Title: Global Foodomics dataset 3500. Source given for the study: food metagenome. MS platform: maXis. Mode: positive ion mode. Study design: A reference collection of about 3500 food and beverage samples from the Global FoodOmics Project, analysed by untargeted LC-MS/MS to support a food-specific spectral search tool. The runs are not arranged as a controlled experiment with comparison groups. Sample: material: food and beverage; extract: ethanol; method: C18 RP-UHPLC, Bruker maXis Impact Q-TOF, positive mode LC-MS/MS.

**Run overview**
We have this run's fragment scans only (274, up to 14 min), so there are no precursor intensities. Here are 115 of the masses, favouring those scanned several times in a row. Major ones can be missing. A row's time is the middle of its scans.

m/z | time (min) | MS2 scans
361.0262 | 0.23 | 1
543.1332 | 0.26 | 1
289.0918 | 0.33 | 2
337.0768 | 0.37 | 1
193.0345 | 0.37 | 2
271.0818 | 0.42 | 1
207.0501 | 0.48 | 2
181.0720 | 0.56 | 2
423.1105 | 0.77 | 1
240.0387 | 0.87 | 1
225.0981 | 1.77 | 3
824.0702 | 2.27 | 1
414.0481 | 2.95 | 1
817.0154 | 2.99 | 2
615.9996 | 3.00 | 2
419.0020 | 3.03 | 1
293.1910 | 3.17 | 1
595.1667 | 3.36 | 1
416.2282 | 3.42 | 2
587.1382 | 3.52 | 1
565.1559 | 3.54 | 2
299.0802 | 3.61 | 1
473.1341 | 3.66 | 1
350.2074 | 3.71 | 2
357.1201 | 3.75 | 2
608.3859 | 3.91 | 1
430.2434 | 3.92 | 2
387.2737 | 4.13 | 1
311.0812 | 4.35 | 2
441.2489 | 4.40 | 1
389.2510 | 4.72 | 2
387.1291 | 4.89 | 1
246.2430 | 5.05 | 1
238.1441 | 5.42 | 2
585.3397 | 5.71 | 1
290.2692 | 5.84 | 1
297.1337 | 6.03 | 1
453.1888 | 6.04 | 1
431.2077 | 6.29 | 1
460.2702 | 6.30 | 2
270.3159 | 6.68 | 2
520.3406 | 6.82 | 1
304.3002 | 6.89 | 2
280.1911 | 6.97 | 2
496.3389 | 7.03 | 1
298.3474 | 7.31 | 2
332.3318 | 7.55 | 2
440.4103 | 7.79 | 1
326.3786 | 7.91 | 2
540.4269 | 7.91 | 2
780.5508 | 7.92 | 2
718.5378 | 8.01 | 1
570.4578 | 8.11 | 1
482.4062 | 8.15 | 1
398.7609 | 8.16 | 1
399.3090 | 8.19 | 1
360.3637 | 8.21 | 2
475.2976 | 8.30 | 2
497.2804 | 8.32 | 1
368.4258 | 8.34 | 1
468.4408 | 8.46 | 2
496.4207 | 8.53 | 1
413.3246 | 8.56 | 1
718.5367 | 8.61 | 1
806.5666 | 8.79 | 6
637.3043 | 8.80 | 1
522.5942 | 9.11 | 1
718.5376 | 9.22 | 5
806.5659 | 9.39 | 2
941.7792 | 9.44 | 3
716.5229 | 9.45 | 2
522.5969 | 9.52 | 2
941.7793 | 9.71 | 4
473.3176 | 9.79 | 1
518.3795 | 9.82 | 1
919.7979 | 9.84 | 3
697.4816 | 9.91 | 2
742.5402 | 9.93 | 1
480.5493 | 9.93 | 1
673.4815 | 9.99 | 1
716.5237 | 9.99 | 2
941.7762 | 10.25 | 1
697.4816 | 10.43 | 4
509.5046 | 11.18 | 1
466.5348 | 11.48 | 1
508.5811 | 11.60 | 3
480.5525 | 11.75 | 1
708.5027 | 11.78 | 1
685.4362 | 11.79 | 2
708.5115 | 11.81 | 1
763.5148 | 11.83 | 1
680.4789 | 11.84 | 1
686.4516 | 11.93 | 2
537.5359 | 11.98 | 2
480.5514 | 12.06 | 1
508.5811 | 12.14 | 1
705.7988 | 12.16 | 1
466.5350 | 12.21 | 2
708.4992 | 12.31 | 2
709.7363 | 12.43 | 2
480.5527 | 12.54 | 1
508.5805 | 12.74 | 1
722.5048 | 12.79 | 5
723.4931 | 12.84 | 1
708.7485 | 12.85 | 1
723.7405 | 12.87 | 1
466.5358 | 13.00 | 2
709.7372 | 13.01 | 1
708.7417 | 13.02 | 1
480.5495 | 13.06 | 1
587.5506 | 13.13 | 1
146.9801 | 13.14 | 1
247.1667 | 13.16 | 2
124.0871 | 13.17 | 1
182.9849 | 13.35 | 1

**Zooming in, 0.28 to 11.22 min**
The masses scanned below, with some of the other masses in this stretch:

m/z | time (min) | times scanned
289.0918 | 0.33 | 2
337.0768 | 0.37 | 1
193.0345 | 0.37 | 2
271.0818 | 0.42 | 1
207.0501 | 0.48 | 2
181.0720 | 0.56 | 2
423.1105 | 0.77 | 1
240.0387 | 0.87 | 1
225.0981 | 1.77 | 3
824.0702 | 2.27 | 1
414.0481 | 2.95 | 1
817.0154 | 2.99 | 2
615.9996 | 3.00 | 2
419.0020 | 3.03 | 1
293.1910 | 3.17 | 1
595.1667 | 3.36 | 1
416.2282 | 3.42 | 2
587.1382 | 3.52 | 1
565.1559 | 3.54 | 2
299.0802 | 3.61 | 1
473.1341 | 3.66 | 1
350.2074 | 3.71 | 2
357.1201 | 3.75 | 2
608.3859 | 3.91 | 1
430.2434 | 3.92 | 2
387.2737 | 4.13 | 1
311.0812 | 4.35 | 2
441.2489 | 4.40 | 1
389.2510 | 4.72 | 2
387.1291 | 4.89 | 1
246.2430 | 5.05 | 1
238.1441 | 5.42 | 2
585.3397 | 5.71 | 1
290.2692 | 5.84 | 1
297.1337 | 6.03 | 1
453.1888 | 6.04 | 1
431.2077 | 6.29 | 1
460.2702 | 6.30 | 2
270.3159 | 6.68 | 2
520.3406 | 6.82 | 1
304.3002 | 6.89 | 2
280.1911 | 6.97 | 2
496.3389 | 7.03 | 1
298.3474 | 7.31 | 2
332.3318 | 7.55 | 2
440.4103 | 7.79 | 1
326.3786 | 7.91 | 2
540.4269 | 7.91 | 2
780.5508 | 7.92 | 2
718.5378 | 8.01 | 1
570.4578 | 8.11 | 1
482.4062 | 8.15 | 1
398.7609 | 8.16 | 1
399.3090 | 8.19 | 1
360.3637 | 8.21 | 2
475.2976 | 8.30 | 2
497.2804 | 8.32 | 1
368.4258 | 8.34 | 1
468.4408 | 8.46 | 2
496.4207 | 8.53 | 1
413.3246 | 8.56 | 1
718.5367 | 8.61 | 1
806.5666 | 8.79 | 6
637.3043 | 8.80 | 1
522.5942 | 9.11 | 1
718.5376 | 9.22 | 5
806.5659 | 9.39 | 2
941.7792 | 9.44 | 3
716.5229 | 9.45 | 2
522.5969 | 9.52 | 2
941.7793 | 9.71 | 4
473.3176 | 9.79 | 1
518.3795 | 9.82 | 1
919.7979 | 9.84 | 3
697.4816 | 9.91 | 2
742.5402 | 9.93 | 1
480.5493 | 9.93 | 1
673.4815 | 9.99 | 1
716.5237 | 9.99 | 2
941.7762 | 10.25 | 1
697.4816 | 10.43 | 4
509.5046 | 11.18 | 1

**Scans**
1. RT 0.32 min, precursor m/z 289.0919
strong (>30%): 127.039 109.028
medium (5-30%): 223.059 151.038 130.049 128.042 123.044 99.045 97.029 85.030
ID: Ion formula probably C12H17O8+. A better scan would help confirm this. Estimated probability 0.78.
Assigned peaks: m/z 127.039 C6H7O3+; m/z 123.044 C7H7O2+; m/z 109.028 C6H5O2+; m/z 99.045 C5H7O2+; m/z 97.029 C5H5O2+

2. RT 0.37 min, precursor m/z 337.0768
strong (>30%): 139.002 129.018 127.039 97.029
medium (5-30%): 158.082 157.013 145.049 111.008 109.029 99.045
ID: The ion is C12H17O11+. Estimated probability 0.99.
Assigned peaks: m/z 157.013 C6H5O5+; m/z 145.049 C6H9O4+; m/z 129.018 C5H5O4+; m/z 127.039 C6H7O3+; m/z 111.008 C5H3O3+; m/z 109.029 C6H5O2+; m/z 97.029 C5H5O2+

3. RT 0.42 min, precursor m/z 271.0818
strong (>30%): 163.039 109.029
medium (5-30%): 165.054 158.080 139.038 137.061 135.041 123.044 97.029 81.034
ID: The ion is C12H15O7+. Estimated probability 0.99.
Assigned peaks: m/z 165.054 C9H9O3+; m/z 163.039 C9H7O3+; m/z 139.038 C7H7O3+; m/z 123.044 C7H7O2+; m/z 109.029 C6H5O2+; m/z 97.029 C5H5O2+; m/z 81.034 C5H5O+

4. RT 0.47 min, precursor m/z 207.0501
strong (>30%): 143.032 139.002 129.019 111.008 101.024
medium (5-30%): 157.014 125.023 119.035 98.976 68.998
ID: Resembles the [M+H]+ spectrum of Citric acid (O=C(O)CC(O)(CC(=O)O)C(=O)O, m/z 193.0343); the precursor differs by +CH2. Likely C7H10O7, observed as [M+H]+. Reads as one more CH2 (methylated form or homolog). The scaffold is a hypothesis.
Assigned peaks: m/z 157.014 C6H5O5+; m/z 129.019 C5H5O4+ (C2H6O3 lost); m/z 125.023 C6H5O3+; m/z 111.008 C5H3O3+; m/z 101.024 C4H5O3+; m/z 68.998 C3HO2+

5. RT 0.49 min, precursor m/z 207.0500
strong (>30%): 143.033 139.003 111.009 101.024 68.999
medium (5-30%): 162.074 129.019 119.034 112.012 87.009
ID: Ion C7H11O7+, likely [M+H]+ of C7H10O7; structure open. Estimated probability 0.92. Likely class: Carboxylic acids and derivatives. A better scan would help confirm this.
Assigned peaks: m/z 119.034 C4H7O4+ (C3H4O3 lost); m/z 111.009 C5H3O3+; m/z 101.024 C4H5O3+; m/z 87.009 C3H3O3+
Ranked candidates for C7H10O7 [M+H]+: 2-hydroxy-2-(2-methoxy-2-oxoethyl)butanedioic acid, COC(=O)CC(O)(CC(=O)O)C(=O)O 13%; none of these 87%

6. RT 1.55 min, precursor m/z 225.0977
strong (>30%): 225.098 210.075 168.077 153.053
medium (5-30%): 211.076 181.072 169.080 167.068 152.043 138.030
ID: [M+H]+ of C9H12N4O3; best candidate, uncertain: Theacrine, Cn1c(=O)c2c(n(C)c1=O)n(C)c(=O)n2C. Estimated probability 0.59. Likely class: Imidazopyrimidines.
Assigned peaks: m/z 225.098 precursor; m/z 210.075 C8H10N4O3+•; m/z 181.072 C7H9N4O2+ (C2H4O lost); m/z 168.077 C7H10N3O2+ (C2H3NO lost); m/z 153.053 C6H7N3O2+•; m/z 138.030 C5H4N3O2+ (C4H9NO lost)
Ranked candidates for C9H12N4O3 [M+H]+: Theacrine, Cn1c(=O)c2c(n(C)c1=O)n(C)c(=O)n2C 59%; 8-methoxy-1,3,7-trimethylpurine-2,6-dione, COc1nc2c(c(=O)n(C)c(=O)n2C)n1C 8%; 8-methoxy-1,3,9-trimethylpurine-2,6-dione, COc1nc2c(=O)n(C)c(=O)n(C)c2n1C 6%; 7-hydroxy-3,5,8-trimethyl-1H-pteridine-2,4-dione, CN1C=C(O)N(C)c2[nH]c(=O)n(C)c(=O)c21 4%; none of these 23%

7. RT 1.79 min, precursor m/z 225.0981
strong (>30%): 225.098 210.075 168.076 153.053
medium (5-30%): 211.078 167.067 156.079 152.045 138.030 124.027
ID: Ion C9H13N4O3+, likely [M+H]+ of C9H12N4O3; structure open. Estimated probability 0.99. Likely class: Imidazopyrimidines.
Assigned peaks: m/z 225.098 precursor; m/z 210.075 C8H10N4O3+•; m/z 168.076 C7H10N3O2+ (C2H3NO lost); m/z 153.053 C6H7N3O2+•; m/z 152.045 C6H6N3O2+ (C3H7NO lost); m/z 138.030 C5H4N3O2+ (C4H9NO lost)

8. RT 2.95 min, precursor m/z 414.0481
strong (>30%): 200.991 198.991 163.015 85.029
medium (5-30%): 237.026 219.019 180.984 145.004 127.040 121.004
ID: The ion is C12H23Cl3NO8+.

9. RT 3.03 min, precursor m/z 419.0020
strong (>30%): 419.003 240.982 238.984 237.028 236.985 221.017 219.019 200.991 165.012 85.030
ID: Ion formula probably C12H19Cl3NaO8+. Another ion of the same compound would help confirm this. Estimated probability 0.62.
Assigned peaks: m/z 419.003 precursor; m/z 240.982 C11H7Cl2O2+; m/z 238.984 C6H10Cl2NaO4+

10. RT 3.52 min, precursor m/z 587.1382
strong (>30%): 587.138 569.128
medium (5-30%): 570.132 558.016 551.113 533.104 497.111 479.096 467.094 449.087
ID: [M+Na]+ of C26H28O14; best candidate, uncertain: Schaftoside, O=c1cc(-c2ccc(O)cc2)oc2c(C3OCC(O)C(O)C3O)c(O)c(C3OC(CO)C(O)C(O)C3O)c(O)c12. Estimated probability 0.59. Likely class: Flavonoids.
Assigned peaks: m/z 587.138 precursor; m/z 569.128 C26H26NaO13+ (H2O lost); m/z 467.094 C22H20NaO10+
Ranked candidates for C26H28O14 [M+Na]+: Schaftoside, O=c1cc(-c2ccc(O)cc2)oc2c(C3OCC(O)C(O)C3O)c(O)c(C3OC(CO)C(O)C(O)C3O)c(O)c12 59%; Isoschaftoside, O=c1cc(-c2ccc(O)cc2)oc2c(C3OC(CO)C(O)C(O)C3O)c(O)c(C3OCC(O)C(O)C3O)c(O)c12 11%; COc1ccc(-c2cc(=O)c3c(O)c(C4OCC(O)C(O)C4O)c(O)c(C4OCC(O)C(O)C4O)c3o2)cc1O 3%; none of these 27%

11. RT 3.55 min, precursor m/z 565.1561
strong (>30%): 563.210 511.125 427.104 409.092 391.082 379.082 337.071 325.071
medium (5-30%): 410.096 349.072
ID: Elutes with scan 10, and together they fit one molecule, C26H28O14, as [M+Na]+ there and [M+H]+ here. That would make the ion C26H29O14+.
Assigned peaks: m/z 511.125 C26H23O11+ (3 H2O lost); m/z 427.104 C22H19O9+; m/z 337.071 C19H13O6+; m/z 325.071 C18H13O6+

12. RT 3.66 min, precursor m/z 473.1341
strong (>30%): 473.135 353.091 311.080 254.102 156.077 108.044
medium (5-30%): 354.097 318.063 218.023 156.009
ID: Ion C18H25N4O9S+, likely [M+H]+ of C18H24N4O9S; structure open. Estimated probability 0.98. Likely class: Benzene and substituted derivatives.
Assigned peaks: m/z 473.135 precursor; m/z 354.097 C11H20N3O8S+; m/z 254.102 C12H16NO5+; m/z 156.077 C6H10N3O2+; m/z 108.044 C6H6NO+
Ranked candidates for C18H24N4O9S [M+H]+: COc1cc(NS(=O)(=O)c2ccc(NC3OC(CO)C(O)C(O)C3O)cc2)nc(OC)n1 (in silico) 18%; none of these 82%

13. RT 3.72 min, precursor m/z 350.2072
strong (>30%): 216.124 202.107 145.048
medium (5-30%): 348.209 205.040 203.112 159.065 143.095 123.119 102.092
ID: Small ions: 102.092 C5H12NO+.

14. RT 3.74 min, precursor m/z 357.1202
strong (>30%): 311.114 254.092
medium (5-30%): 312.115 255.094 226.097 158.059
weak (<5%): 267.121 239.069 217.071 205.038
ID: Precursor loses CH2O2 to 311.114. Tentative formulas, best first: C17H17N4O5+ 0.16.

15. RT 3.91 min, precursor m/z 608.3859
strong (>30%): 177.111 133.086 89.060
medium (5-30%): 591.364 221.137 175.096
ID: Best structure, with high confidence: HO-PEG13-OH, OCCOCCOCCOCCOCCOCCOCCOCCOCCOCCOCCOCCOCCO (C26H54O14, [M+NH4]+). Estimated probability 0.93. Likely class: Organooxygen compounds.
Assigned peaks: m/z 175.096 C8H15O4+; m/z 133.086 C6H13O3+ (piece *CCOCCOCCO); m/z 89.060 C4H9O2+ (piece *CCOCCO)
Ranked candidates for C26H54O14 [M+NH4]+: HO-PEG13-OH, OCCOCCOCCOCCOCCOCCOCCOCCOCCOCCOCCOCCOCCO 93%; none of these 7%

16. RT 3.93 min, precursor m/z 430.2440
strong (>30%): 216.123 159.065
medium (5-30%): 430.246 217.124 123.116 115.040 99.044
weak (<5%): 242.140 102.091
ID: Likely COC(=O)CCC(=O)OCCN1C(C)(C)CC(OC(=O)CCC(=O)OC)CC1(C)C (C21H35NO8, [M+H]+). Estimated probability 0.78. Likely class: Carboxylic acids and derivatives.
Assigned peaks: m/z 430.246 precursor; m/z 242.140 C12H20NO4+; m/z 216.123 C10H18NO4+; m/z 159.065 C7H11O4+ (piece *CCOC(=O)CCC(=O)OC); m/z 123.116 C9H15+; m/z 102.091 C5H12NO+; m/z 99.044 C5H7O2+
Ranked candidates for C21H35NO8 [M+H]+: COC(=O)CCC(=O)OCCN1C(C)(C)CC(OC(=O)CCC(=O)OC)CC1(C)C 78%; none of these 22%

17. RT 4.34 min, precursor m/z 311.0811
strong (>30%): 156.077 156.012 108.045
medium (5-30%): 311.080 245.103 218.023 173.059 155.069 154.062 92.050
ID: Likely Sulfadimethoxine, COc1cc(NS(=O)(=O)c2ccc(N)cc2)nc(OC)n1 (C12H14N4O4S, [M+H]+). Estimated probability 0.79. Likely class: Benzene and substituted derivatives.
Assigned peaks: m/z 311.080 precursor; m/z 245.103 C12H13N4O2+ (H2O2S lost); m/z 218.023 C6H8N3O4S+ (piece *S(=O)(=O)Nc1cc(OC)nc(OC)n1); m/z 156.077 C6H10N3O2+ (piece *Nc1cc(OC)nc(OC)n1); m/z 156.012 C6H6NO2S+ (piece *S(=O)(=O)c1ccc(N)cc1); m/z 155.069 C6H9N3O2+•; m/z 154.062 C6H8N3O2+ (piece *Nc1cc(OC)nc(OC)n1); m/z 108.045 C6H6NO+; m/z 92.050 C6H6N+ (piece *c1ccc(N)cc1)
Ranked candidates for C12H14N4O4S [M+H]+: Sulfadimethoxine, COc1cc(NS(=O)(=O)c2ccc(N)cc2)nc(OC)n1 79%; sulphamoprine, COc1cc(OC)nc(NS(=O)(=O)c2ccc(N)cc2)n1 9%; Sulfadoxine, COc1ncnc(NS(=O)(=O)c2ccc(N)cc2)c1OC 5%; none of these 7%

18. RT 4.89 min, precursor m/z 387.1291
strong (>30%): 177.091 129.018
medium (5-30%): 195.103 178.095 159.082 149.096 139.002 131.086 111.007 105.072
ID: Small ions: 131.086 C10H11+.

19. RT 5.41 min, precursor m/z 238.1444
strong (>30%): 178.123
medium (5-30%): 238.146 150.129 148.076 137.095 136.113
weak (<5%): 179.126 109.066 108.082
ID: Ion C13H20NO3+, likely [M+H]+ of C13H19NO3; structure open. Estimated probability 0.86.
Assigned peaks: m/z 238.146 precursor; m/z 178.123 C11H16NO+ (C2H4O2 lost); m/z 148.076 C9H10NO+ (C4H10O2 lost); m/z 137.095 C9H13O+; m/z 136.113 C9H14N+; m/z 109.066 C7H9O+; m/z 108.082 C7H10N+

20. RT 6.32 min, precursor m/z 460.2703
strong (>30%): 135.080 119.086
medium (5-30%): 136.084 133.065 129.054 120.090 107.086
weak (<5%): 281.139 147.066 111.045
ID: Small ions: 119.086 C9H11+, 107.086 C8H11+. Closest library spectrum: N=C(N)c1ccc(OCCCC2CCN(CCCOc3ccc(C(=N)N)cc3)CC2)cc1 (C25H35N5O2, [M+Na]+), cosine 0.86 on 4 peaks; too weak to name it.

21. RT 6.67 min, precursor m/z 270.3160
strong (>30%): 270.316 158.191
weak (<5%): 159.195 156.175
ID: Likely Dimethyldioctylammonium, CCCCCCCC[N+](C)(C)CCCCCCCC (C18H40N, [M]+). Estimated probability 0.83. Likely class: Organonitrogen compounds.
Assigned peaks: m/z 270.316 precursor; m/z 158.191 C10H24N+; m/z 156.175 C10H22N+
Ranked candidates for C18H40N [M]+: Dimethyldioctylammonium, CCCCCCCC[N+](C)(C)CCCCCCCC 83%; none of these 17%

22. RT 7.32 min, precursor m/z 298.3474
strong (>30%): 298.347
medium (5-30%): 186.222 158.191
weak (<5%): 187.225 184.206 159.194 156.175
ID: The ion is C20H44N+. Estimated probability 1.00. Likely class: Organonitrogen compounds.
Assigned peaks: m/z 298.347 precursor; m/z 186.222 C12H28N+; m/z 184.206 C12H26N+; m/z 158.191 C10H24N+; m/z 156.175 C10H22N+

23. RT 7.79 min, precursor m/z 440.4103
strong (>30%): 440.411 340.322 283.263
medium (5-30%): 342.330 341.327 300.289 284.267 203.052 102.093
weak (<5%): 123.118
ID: Ion C27H54NO3+, likely [M+H]+ of C27H53NO3; structure open. Estimated probability 0.93.
Assigned peaks: m/z 440.411 precursor; m/z 340.322 C21H42NO2+; m/z 300.289 C18H38NO2+; m/z 283.263 C18H35O2+; m/z 123.118 C9H15+
Ranked candidates for C27H53NO3 [M+H]+: CCCCCCCCCCCCCCCC(=O)OCCN1C(C)(C)CC(O)CC1(C)C (in silico) 20%; none of these 80%

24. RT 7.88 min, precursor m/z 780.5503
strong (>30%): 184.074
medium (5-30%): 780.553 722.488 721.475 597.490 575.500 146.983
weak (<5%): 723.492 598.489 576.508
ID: Ion formula probably C42H80NNaO8P+. Estimated probability 0.62. Likely class: Glycerophospholipids.
Assigned peaks: m/z 780.553 precursor; m/z 721.475 C39H71NaO8P+ (C3H9N lost); m/z 597.490 C39H65O4+; m/z 575.500 C35H68NaO4+; m/z 146.983 C2H5NaO4P+

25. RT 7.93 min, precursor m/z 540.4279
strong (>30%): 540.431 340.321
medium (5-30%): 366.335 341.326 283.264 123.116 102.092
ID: Ion C31H58NO6+, likely [M+H]+ of C31H57NO6; structure open. Estimated probability 0.81. Likely class: Fatty Acyls.
Assigned peaks: m/z 540.431 precursor; m/z 366.335 C23H44NO2+; m/z 340.321 C21H42NO2+; m/z 283.264 C18H35O2+; m/z 123.116 C9H15+; m/z 102.092 C5H12NO+
Ranked candidates for C31H57NO6 [M+H]+: CCCCCCCCCCCCCCCC(=O)OCCN1C(C)(C)CC(OC(=O)CCC(=O)O)CC1(C)C (in silico) 23%; none of these 77%

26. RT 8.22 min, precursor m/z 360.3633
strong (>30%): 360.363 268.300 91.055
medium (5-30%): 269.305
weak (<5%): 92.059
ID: [M]+ of C25H46N: Cetalkonium, CCCCCCCCCCCCCCCC[N+](C)(C)Cc1ccccc1, or an isomer much like it. Estimated probability 0.97. Likely class: Benzene and substituted derivatives.
Assigned peaks: m/z 360.363 precursor; m/z 268.300 C18H38N+ (C7H8 lost); m/z 91.055 C7H7+

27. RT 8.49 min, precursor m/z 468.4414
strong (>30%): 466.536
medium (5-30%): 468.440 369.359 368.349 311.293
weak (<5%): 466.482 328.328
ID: The ion is C29H58NO3+. A better scan would help confirm this. Some main peaks are unassigned, so the spectrum may be mixed.

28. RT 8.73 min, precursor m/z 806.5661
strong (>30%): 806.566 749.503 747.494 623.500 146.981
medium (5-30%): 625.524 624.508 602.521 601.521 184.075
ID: Ion formula probably C44H82NNaO8P+. Estimated probability 0.74. Likely class: Glycerophospholipids.
Assigned peaks: m/z 806.566 precursor; m/z 747.494 C41H73NaO8P+ (C3H9N lost); m/z 624.508 C35H72NNaO4P+; m/z 601.521 C39H69O4+; m/z 146.981 C2H5NaO4P+

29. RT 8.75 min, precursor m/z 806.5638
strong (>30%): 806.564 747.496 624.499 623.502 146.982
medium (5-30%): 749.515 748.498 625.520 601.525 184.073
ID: Ion formula probably C44H82NNaO8P+. Estimated probability 0.74. Likely class: Glycerophospholipids.
Assigned peaks: m/z 806.564 precursor; m/z 747.496 C41H73NaO8P+ (C3H9N lost); m/z 146.982 C2H5NaO4P+

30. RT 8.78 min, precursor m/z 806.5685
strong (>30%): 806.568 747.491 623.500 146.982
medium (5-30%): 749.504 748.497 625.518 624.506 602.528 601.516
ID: Ion formula probably C44H82NNaO8P+. Estimated probability 0.74. Likely class: Glycerophospholipids.
Assigned peaks: m/z 806.568 precursor; m/z 747.491 C41H73NaO8P+ (C3H9N lost); m/z 601.516 C37H70NaO4+; m/z 146.982 C2H5NaO4P+

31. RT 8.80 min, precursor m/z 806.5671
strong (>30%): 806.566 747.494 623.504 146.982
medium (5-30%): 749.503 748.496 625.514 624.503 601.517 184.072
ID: Ion formula probably C44H82NNaO8P+. Estimated probability 0.74. Likely class: Glycerophospholipids.
Assigned peaks: m/z 806.566 precursor; m/z 747.494 C41H73NaO8P+ (C3H9N lost); m/z 146.982 C2H5NaO4P+

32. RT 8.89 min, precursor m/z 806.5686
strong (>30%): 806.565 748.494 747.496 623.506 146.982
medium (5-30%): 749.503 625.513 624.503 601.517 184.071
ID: Ion formula probably C44H82NNaO8P+. Estimated probability 0.74. Likely class: Glycerophospholipids.
Assigned peaks: m/z 806.565 precursor; m/z 747.496 C41H73NaO8P+ (C3H9N lost); m/z 623.506 C41H67O4+; m/z 146.982 C2H5NaO4P+

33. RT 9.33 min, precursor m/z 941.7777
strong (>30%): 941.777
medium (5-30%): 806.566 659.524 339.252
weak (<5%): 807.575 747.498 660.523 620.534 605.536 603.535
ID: Ion formula probably C57H106NaO8+.
Assigned peaks: m/z 941.777 precursor; m/z 605.536 C35H73O7+

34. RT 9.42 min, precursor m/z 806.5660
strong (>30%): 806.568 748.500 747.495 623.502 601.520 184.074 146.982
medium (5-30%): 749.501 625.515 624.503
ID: Ion formula probably C44H82NNaO8P+. Estimated probability 0.74. Likely class: Glycerophospholipids.
Assigned peaks: m/z 806.568 precursor; m/z 749.501 C40H73NNaO8P+•; m/z 748.500 C41H74NaO8P+•; m/z 747.495 C41H73NaO8P+ (C3H9N lost); m/z 146.982 C2H5NaO4P+

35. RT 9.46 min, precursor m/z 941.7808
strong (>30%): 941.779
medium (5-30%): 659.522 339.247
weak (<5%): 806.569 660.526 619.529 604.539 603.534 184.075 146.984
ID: Ion formula probably C57H106NaO8+.

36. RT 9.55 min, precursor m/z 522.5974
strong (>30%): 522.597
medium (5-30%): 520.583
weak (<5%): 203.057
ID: The ion is C36H76N+.

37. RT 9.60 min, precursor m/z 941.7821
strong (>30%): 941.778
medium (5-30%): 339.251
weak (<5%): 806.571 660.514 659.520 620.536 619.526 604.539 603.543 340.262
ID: Ion formula probably C57H106NaO8+.
Assigned peaks: m/z 941.778 precursor; m/z 659.520 C39H72NaO6+; m/z 619.526 C37H72NaO5+; m/z 339.251 C18H36NaO4+

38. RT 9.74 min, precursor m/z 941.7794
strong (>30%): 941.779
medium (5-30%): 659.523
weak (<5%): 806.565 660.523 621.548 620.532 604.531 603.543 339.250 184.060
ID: Ion formula probably C57H106NaO8+.
Assigned peaks: m/z 941.779 precursor; m/z 621.548 C39H73O5+; m/z 339.250 C18H36NaO4+

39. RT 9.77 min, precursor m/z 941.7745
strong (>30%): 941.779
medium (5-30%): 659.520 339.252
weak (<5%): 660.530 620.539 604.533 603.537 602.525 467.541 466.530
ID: Ion formula probably C57H106NaO8+.
Assigned peaks: m/z 941.779 precursor; m/z 659.520 C39H72NaO6+; m/z 620.539 C39H72O5+•; m/z 603.537 C39H71O4+

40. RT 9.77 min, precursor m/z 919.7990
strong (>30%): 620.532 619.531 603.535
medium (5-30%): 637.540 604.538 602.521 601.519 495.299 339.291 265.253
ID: Ion formula probably C57H107O8+.
Assigned peaks: m/z 637.540 C39H73O6+; m/z 619.531 C39H71O5+; m/z 603.535 C39H71O4+; m/z 601.519 C39H69O4+; m/z 265.253 C18H33O+

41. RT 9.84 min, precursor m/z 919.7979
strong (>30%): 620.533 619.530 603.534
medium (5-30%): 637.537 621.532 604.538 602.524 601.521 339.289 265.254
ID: The ion is C57H107O8+. Estimated probability 0.98. Likely class: Glycerolipids.
Assigned peaks: m/z 619.530 C39H71O5+; m/z 603.534 C39H71O4+; m/z 601.521 C39H69O4+; m/z 339.289 C21H39O3+; m/z 265.254 C18H33O+

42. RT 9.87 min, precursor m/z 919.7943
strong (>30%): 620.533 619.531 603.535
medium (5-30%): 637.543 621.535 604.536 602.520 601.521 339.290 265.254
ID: Ion formula probably C57H107O8+.
Assigned peaks: m/z 637.543 C39H73O6+; m/z 619.531 C39H71O5+; m/z 603.535 C39H71O4+; m/z 601.521 C39H69O4+; m/z 339.290 C21H39O3+; m/z 265.254 C18H33O+

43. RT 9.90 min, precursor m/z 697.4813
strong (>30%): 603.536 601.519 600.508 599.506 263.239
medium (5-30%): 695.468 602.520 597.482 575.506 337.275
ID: Ion C39H70O8P+, likely [M+H]+ of C39H69O8P; structure open. Estimated probability 0.85. Likely class: Glycerophospholipids. A better scan would help confirm this.
Assigned peaks: m/z 601.519 C39H69O4+ (HO4P lost); m/z 599.506 C39H67O4+ (H3PO4 lost); m/z 575.506 C37H67O4+; m/z 337.275 C21H37O3+

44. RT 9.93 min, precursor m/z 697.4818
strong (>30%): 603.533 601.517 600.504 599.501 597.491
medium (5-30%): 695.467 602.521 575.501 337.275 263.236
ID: Ion C39H70O8P+, likely [M+H]+ of C39H69O8P; structure open. Estimated probability 0.91. Likely class: Glycerophospholipids.
Assigned peaks: m/z 601.517 C39H69O4+ (HO4P lost); m/z 599.501 C39H67O4+ (H3PO4 lost); m/z 597.491 C39H65O4+; m/z 337.275 C21H37O3+; m/z 263.236 C18H31O+

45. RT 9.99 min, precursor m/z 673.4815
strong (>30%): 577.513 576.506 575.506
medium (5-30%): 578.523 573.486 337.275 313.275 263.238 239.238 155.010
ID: Ion C37H70O8P+, likely [M+H]+ of C37H69O8P; structure open. Estimated probability 0.99. Likely class: Glycerophospholipids.
Assigned peaks: m/z 575.506 C37H67O4+ (H3PO4 lost); m/z 573.486 C37H65O4+; m/z 337.275 C21H37O3+; m/z 313.275 C19H37O3+; m/z 263.238 C18H31O+; m/z 239.238 C16H31O+; m/z 155.010 C3H8O5P+

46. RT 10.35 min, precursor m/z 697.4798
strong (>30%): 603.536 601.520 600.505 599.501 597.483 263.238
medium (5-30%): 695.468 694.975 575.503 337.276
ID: Ion C39H70O8P+, likely [M+H]+ of C39H69O8P; structure open. Estimated probability 0.90. Likely class: Glycerophospholipids.
Assigned peaks: m/z 601.520 C39H69O4+ (HO4P lost); m/z 599.501 C39H67O4+ (H3PO4 lost); m/z 575.503 C37H67O4+; m/z 337.276 C21H37O3+; m/z 263.238 C18H31O+

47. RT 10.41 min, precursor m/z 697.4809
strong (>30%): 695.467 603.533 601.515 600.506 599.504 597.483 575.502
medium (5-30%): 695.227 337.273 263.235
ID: The ion is C39H70O8P+. A better scan would help confirm this.

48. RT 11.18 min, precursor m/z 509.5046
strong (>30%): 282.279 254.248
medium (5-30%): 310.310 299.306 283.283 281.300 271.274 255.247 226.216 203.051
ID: Ion C32H65N2O2+, likely [M+H]+ of C32H64N2O2; structure open. Estimated probability 0.94. Likely class: Fatty Acyls.
Assigned peaks: m/z 310.310 C20H40NO+; m/z 299.306 C18H39N2O+; m/z 282.279 C18H36NO+; m/z 271.274 C16H35N2O+; m/z 254.248 C16H32NO+; m/z 226.216 C14H28NO+
Ranked candidates for C32H64N2O2 [M+H]+: N-[2-(tetradecanoylamino)ethyl]hexadecanamide, CCCCCCCCCCCCCCCC(=O)NCCNC(=O)CCCCCCCCCCCCC 50%; none of these 50%

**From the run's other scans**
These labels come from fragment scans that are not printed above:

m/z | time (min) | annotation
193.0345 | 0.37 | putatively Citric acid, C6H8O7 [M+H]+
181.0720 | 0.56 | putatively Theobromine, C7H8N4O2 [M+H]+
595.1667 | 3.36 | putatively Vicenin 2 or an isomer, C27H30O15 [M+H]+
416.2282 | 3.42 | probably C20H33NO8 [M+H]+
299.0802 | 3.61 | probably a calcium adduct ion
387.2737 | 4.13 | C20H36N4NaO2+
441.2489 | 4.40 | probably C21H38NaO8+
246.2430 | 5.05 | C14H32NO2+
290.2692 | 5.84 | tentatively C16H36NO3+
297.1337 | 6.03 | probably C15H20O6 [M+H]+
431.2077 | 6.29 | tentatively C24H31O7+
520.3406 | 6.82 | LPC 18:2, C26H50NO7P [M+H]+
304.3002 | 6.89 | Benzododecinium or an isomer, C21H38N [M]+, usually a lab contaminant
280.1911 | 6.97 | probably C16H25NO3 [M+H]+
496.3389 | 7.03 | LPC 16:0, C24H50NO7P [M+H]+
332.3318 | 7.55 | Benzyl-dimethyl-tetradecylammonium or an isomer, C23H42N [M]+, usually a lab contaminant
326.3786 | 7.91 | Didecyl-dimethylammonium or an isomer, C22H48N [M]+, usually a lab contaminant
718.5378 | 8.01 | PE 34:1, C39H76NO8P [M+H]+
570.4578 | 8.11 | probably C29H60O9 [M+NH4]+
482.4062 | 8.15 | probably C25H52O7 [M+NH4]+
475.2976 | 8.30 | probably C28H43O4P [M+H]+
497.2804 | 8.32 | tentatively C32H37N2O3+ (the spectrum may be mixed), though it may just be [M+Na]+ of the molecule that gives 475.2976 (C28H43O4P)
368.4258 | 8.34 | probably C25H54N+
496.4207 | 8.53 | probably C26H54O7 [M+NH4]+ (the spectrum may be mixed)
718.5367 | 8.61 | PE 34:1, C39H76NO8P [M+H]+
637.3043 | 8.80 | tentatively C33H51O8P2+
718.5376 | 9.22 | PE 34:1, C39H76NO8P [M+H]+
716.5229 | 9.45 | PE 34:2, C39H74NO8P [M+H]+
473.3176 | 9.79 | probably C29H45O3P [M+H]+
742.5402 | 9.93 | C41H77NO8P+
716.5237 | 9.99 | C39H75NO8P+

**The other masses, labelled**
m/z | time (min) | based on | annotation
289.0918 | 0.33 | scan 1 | tentatively C12H17O8+
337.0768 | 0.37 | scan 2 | C12H17O11+
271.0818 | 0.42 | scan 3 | C12H15O7+
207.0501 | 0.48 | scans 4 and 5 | probably C7H10O7 [M+H]+
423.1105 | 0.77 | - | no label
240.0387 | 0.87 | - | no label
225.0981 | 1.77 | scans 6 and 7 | tentatively Theacrine, C9H12N4O3 [M+H]+
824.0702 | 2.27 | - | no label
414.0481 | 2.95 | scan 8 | probably C12H23Cl3NO8+
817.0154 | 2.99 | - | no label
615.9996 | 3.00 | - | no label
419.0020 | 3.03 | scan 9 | tentatively C12H19Cl3NaO8+
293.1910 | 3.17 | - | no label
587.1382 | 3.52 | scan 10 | tentatively Schaftoside, C26H28O14 [M+Na]+
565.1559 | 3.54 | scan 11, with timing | probably [M+H]+ of the molecule that gives 587.1382 (tentatively Schaftoside)
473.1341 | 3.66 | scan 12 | probably C18H24N4O9S [M+H]+
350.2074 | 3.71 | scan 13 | no label
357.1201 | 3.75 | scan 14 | no label
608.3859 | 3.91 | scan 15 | HO-PEG13-OH, C26H54O14 [M+NH4]+, usually a lab contaminant
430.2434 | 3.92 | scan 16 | likely COC(=O)CCC(=O)OCCN1C(C)(C)CC(OC(=O)CCC(=O)OC)CC1(C)C, C21H35NO8 [M+H]+, usually a lab contaminant
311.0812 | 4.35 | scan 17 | likely Sulfadimethoxine, C12H14N4O4S [M+H]+, often an added standard
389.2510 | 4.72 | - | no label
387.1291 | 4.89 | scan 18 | no label
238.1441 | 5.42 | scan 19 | probably C13H19NO3 [M+H]+
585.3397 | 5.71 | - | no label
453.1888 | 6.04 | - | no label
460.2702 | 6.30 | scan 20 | no label
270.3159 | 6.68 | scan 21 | likely Dimethyldioctylammonium, C18H40N [M]+, usually a lab contaminant
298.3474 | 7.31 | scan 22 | C20H44N+
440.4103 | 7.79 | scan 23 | probably C27H53NO3 [M+H]+
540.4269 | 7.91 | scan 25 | probably C31H57NO6 [M+H]+
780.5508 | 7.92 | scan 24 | tentatively C42H80NNaO8P+
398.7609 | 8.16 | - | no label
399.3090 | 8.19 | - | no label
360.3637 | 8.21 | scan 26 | Cetalkonium or an isomer, C25H46N [M]+, usually a lab contaminant
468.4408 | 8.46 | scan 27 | probably C29H58NO3+ (the spectrum may be mixed)
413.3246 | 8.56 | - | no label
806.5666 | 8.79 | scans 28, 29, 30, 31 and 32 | tentatively C44H82NNaO8P+
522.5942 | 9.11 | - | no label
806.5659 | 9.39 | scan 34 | tentatively C44H82NNaO8P+
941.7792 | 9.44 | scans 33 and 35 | tentatively C57H106NaO8+
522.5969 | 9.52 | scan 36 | probably C36H76N+
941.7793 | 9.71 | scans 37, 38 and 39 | tentatively C57H106NaO8+
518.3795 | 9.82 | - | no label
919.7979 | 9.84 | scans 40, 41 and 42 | tentatively C57H107O8+
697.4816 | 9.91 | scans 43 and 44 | probably C39H69O8P [M+H]+
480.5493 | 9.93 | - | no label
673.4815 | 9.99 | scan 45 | probably C37H69O8P [M+H]+
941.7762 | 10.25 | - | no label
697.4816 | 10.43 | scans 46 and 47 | probably C39H69O8P [M+H]+
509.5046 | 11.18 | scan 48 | probably C32H64N2O2 [M+H]+

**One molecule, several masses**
- At 3.52 min, 2 masses probably come from one molecule, tentatively Schaftoside (C26H28O14): 587.1382 [M+Na]+ and 565.1559 [M+H]+.